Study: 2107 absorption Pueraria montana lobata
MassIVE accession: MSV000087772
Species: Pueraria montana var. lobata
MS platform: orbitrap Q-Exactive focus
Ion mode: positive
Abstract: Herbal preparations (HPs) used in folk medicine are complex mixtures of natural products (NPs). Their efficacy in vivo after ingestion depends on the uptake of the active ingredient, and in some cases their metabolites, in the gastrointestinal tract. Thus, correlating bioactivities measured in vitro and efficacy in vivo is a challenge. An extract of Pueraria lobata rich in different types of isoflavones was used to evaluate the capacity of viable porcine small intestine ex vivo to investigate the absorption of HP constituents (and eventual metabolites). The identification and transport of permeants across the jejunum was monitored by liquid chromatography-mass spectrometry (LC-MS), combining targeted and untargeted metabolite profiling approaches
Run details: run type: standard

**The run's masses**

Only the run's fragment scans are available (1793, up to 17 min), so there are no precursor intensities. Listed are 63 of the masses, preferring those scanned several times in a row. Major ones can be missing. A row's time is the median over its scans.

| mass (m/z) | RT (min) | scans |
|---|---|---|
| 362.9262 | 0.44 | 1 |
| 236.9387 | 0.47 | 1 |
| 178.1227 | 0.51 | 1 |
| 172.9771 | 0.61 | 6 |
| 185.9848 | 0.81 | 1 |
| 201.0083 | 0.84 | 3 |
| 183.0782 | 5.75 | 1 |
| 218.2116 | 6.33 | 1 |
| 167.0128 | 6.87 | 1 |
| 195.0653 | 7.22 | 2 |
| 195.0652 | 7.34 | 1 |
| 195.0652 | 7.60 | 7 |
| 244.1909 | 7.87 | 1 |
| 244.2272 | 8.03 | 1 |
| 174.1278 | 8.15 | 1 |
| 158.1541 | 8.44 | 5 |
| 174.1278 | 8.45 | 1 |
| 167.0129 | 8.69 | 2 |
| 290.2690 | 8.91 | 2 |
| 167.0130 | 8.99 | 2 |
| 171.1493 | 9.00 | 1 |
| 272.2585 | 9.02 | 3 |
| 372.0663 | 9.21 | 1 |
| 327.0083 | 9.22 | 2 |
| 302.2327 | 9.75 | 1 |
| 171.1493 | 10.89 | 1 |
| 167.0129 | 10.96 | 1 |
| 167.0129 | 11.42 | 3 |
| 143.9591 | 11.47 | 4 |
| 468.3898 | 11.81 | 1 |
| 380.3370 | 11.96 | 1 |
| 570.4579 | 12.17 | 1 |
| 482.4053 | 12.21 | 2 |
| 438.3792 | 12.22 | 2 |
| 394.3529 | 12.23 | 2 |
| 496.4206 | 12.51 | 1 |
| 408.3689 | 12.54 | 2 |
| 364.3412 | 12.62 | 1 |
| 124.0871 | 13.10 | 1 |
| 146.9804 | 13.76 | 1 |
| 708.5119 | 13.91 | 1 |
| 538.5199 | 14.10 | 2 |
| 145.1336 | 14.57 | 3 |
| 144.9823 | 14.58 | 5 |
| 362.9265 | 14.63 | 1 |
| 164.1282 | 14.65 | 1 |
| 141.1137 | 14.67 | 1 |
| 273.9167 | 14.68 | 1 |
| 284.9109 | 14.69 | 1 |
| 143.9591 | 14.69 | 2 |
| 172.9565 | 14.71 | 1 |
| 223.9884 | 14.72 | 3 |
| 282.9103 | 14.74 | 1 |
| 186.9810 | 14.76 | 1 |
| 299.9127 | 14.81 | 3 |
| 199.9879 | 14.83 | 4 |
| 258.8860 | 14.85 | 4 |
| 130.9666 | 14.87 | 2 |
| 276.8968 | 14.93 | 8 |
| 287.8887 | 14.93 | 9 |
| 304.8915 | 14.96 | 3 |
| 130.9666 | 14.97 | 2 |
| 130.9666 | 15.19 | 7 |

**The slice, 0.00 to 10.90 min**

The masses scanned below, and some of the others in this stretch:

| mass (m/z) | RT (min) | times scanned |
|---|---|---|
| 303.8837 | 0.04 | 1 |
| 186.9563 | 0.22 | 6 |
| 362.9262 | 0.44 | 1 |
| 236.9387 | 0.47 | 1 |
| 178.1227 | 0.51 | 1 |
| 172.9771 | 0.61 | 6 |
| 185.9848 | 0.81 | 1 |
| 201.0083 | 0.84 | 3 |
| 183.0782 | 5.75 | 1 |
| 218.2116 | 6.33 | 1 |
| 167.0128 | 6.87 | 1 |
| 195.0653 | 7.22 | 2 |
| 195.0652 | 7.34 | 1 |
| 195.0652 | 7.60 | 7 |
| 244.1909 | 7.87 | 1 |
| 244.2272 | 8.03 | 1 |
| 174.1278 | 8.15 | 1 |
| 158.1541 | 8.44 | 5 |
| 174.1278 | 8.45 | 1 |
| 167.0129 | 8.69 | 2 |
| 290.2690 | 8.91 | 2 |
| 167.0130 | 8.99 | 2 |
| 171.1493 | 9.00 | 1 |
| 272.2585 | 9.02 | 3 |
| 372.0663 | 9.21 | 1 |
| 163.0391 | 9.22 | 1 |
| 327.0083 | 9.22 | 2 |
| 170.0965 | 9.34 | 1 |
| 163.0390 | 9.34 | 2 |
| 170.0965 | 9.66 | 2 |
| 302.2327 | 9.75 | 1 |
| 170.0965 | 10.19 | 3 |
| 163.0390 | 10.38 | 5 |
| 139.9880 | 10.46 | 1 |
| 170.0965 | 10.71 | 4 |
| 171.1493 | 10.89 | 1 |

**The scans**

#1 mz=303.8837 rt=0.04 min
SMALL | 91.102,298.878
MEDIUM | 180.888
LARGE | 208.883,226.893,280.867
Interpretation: Reads as inorganic or metal-containing ion. (p = 0.80)

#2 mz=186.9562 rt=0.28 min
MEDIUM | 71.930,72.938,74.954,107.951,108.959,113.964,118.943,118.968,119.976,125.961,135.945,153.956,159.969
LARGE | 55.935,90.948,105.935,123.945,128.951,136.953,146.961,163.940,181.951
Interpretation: Reads as inorganic or metal-containing ion. (p = 0.80)

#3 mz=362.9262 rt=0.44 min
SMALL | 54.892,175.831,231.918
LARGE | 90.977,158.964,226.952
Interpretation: Reads as salt cluster ion. (p = 0.80)

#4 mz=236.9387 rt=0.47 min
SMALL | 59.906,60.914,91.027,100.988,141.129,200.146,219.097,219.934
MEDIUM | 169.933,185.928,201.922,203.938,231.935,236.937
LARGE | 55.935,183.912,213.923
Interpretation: Reads as inorganic or metal-containing ion. (p = 0.80)

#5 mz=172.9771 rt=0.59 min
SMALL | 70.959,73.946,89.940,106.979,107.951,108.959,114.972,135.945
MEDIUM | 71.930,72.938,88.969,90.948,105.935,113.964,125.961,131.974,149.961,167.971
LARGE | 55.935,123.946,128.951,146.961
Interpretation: Reads as inorganic or metal-containing ion. (p = 0.80)

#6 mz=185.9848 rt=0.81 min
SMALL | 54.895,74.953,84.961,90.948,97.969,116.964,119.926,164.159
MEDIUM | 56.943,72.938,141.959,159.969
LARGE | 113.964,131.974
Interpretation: Reads as inorganic or metal-containing ion. (p = 0.80)

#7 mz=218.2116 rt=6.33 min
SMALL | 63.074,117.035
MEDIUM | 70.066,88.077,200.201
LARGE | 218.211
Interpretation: The ion is C12H28NO2+. (p = 1.00).
Peak assignments:
- m/z 70.066 C4H8N+
- m/z 88.077 C4H10NO+ (loss of C8H18O)
- m/z 200.201 C12H26NO+ (loss of H2O)
- m/z 218.211 C12H28NO2+ (precursor)

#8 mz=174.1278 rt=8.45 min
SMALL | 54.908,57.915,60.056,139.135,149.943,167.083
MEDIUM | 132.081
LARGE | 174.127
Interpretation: Ion C12H16N+, likely [M+H]+ of C12H15N; structure open.

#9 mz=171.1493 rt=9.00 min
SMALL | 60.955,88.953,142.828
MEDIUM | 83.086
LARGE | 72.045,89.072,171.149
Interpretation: Ion C9H19N2O+, likely [M+H]+ of C9H18N2O; structure open. (p = 0.89).
Peak assignments:
- m/z 72.045 C3H6NO+ (loss of C6H13N)
- m/z 83.086 C6H11+ (loss of C3H8N2O)
- m/z 89.072 C3H9N2O+ (loss of C6H10)
- m/z 171.149 C9H19N2O+ (precursor)
Candidates for C9H18N2O [M+H]+, with the chance of each:
- 3-Cyclohexyl-1,1-dimethylurea, CN(C)C(=O)NC1CCCCC1: 28%
- other: 72%

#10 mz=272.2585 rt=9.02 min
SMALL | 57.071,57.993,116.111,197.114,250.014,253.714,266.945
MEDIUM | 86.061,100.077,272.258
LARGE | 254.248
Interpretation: [M+H]+ of C16H33NO2; probably 2-(Dodecyldimethylammonio)acetate, CCCCCCCCCCCC[N+](C)(C)CC(=O)[O-] or a near isomer. (p = 0.78). Likely class: Carboxylic acids and derivatives. A better scan would help confirm this.
Peak assignments:
- m/z 86.061 C4H8NO+ (loss of C12H26O)
- m/z 100.077 C5H10NO+ (loss of C11H24O)
- m/z 254.248 C16H32NO+ (loss of H2O)
- m/z 272.258 C16H34NO2+ (precursor)

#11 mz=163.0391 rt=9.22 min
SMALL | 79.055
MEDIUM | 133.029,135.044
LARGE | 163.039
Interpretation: Ion C9H7O3+, likely [M+H]+ of C9H6O3; structure open. (p = 0.90).
Peak assignments:
- m/z 79.055 C6H7+ (loss of C3O3)
- m/z 133.029 C8H5O2+ (loss of CH2O)
- m/z 135.044 C8H7O2+ (loss of CO)
- m/z 163.039 C9H7O3+ (precursor)
Candidates for C9H6O3 [M+H]+, with the chance of each:
- 2-oxo-3H-1-benzofuran-3-carbaldehyde, O=CC1C(=O)Oc2ccccc21: 10%
- 1,4-benzodioxine-5-carbaldehyde, O=Cc1cccc2c1OC=CO2: 5%
- 3,7a-dihydroindene-1,2,7-trione, O=C1CC2=CC=CC(=O)C2C1=O: 5%
- other: 80%

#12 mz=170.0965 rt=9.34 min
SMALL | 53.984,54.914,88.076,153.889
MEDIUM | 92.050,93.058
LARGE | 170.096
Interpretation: The ion is C12H12N+. (p = 1.00).
Peak assignments:
- m/z 92.050 C6H6N+ (loss of C6H6)
- m/z 93.058 C6H7N+•
- m/z 170.096 C12H12N+ (precursor)

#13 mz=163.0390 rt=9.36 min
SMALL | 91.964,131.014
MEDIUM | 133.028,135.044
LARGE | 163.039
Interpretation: The ion is C9H7O3+. (p = 0.99).
Peak assignments:
- m/z 133.028 C8H5O2+ (loss of CH2O)
- m/z 135.044 C8H7O2+ (loss of CO)
- m/z 163.039 C9H7O3+ (precursor)
Candidates for C9H8O4 [M+H-H2O]+, with the chance of each:
- 3-hydroxy-4-methoxy-3H-2-benzofuran-1-one, COc1cccc2c1C(O)OC2=O: 28%
- other: 72%

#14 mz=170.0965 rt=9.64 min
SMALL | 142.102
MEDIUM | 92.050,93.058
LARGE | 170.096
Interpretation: The ion is C12H12N+. (p = 1.00).
Peak assignments:
- m/z 92.050 C6H6N+ (loss of C6H6)
- m/z 93.058 C6H7N+•
- m/z 170.096 C12H12N+ (precursor)

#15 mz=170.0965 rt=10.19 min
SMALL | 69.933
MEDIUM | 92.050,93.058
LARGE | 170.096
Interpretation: The ion is C12H12N+. (p = 1.00).
Peak assignments:
- m/z 92.050 C6H6N+ (loss of C6H6)
- m/z 93.058 C6H7N+•
- m/z 170.096 C12H12N+ (precursor)

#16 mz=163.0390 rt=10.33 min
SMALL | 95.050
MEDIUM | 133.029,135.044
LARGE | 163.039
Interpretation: The ion is C9H7O3+. (p = 1.00).
Peak assignments:
- m/z 133.029 C8H5O2+ (loss of CH2O)
- m/z 135.044 C8H7O2+ (loss of CO)
- m/z 163.039 C9H7O3+ (precursor)
Candidates, with the chance of each:
- 3-hydroxy-4-methoxy-3H-2-benzofuran-1-one, COc1cccc2c1C(O)OC2=O as [M+H-H2O]+: 22%
- 3-hydroxy-5-methoxy-3H-2-benzofuran-1-one, COc1ccc2c(c1)C(O)OC2=O as [M+H-H2O]+: 8%
- 1-benzofuran-3-yl formate, O=COc1coc2ccccc12 as [M+H]+: 5%
- other: 65%

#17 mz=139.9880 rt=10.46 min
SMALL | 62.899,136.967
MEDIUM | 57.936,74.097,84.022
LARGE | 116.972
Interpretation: Reads as inorganic or metal-containing ion. A better scan would help confirm this. (p = 0.78)

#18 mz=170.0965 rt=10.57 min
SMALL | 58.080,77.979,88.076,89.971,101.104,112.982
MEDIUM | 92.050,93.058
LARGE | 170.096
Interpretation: The ion is C12H12N+. (p = 1.00).
Peak assignments:
- m/z 92.050 C6H6N+ (loss of C6H6)
- m/z 93.058 C6H7N+•
- m/z 170.096 C12H12N+ (precursor)

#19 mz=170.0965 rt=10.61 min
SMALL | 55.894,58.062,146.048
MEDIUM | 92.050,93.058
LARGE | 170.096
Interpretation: The ion is C12H12N+. (p = 1.00). Likely class: Benzene and substituted derivatives.
Peak assignments:
- m/z 92.050 C6H6N+ (loss of C6H6)
- m/z 93.058 C6H7N+•
- m/z 170.096 C12H12N+ (precursor)

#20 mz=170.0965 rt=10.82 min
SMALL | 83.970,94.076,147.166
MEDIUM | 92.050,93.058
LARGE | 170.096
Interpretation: The ion is C12H12N+. (p = 1.00). Likely class: Benzene and substituted derivatives.
Peak assignments:
- m/z 92.050 C6H6N+ (loss of C6H6)
- m/z 93.058 C6H7N+•
- m/z 170.096 C12H12N+ (precursor)

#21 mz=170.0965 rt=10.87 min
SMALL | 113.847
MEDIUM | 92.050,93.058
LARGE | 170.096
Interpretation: The ion is C12H12N+. (p = 1.00).
Peak assignments:
- m/z 92.050 C6H6N+ (loss of C6H6)
- m/z 93.058 C6H7N+•
- m/z 170.096 C12H12N+ (precursor)

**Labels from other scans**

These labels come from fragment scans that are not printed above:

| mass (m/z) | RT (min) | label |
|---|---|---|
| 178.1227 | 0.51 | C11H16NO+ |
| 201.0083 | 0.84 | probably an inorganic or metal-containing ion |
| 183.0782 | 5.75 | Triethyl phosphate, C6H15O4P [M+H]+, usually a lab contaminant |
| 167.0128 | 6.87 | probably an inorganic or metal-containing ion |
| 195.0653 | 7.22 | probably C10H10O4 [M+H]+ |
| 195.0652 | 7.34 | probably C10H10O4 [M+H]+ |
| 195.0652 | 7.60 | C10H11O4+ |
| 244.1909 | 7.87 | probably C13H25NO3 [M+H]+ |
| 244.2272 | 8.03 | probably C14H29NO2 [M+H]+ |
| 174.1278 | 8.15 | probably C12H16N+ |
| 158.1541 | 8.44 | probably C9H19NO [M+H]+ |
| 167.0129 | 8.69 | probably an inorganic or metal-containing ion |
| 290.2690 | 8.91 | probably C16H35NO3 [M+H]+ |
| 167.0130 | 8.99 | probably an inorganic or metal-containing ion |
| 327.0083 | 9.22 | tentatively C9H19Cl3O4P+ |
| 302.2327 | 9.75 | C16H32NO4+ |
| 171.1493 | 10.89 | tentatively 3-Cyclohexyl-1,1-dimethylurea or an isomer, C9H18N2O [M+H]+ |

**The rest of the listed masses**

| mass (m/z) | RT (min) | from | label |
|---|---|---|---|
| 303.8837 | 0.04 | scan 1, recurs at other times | probably an inorganic or metal-containing ion (perhaps background, or a peak's tail) |
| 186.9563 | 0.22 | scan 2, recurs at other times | probably an inorganic or metal-containing ion (perhaps background, or a peak's tail) |
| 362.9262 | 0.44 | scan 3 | probably a salt cluster ion |
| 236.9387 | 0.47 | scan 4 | probably an inorganic or metal-containing ion |
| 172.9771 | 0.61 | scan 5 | probably an inorganic or metal-containing ion |
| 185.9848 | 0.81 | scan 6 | probably an inorganic or metal-containing ion |
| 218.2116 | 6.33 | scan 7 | C12H28NO2+ |
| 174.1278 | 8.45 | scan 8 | probably C12H15N [M+H]+ |
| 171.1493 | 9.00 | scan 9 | probably C9H18N2O [M+H]+ |
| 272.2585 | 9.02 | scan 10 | likely 2-(Dodecyldimethylammonio)acetate or an isomer, C16H33NO2 [M+H]+, usually a lab contaminant |
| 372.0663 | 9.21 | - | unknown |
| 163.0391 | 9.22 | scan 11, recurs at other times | probably C9H6O3 [M+H]+ (perhaps background, or a peak's tail) |
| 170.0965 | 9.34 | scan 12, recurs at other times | C12H12N+ (perhaps background, or a peak's tail) |
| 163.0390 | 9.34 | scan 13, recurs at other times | C9H7O3+ (perhaps background, or a peak's tail) |
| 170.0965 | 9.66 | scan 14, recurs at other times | C12H12N+ (perhaps background, or a peak's tail) |
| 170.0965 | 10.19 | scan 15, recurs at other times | C12H12N+ (perhaps background, or a peak's tail) |
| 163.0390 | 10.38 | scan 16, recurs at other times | C9H7O3+ (perhaps background, or a peak's tail) |
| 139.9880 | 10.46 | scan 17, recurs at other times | probably an inorganic or metal-containing ion (perhaps background, or a peak's tail) |
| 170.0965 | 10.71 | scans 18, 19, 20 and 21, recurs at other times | C12H12N+ (perhaps background, or a peak's tail) |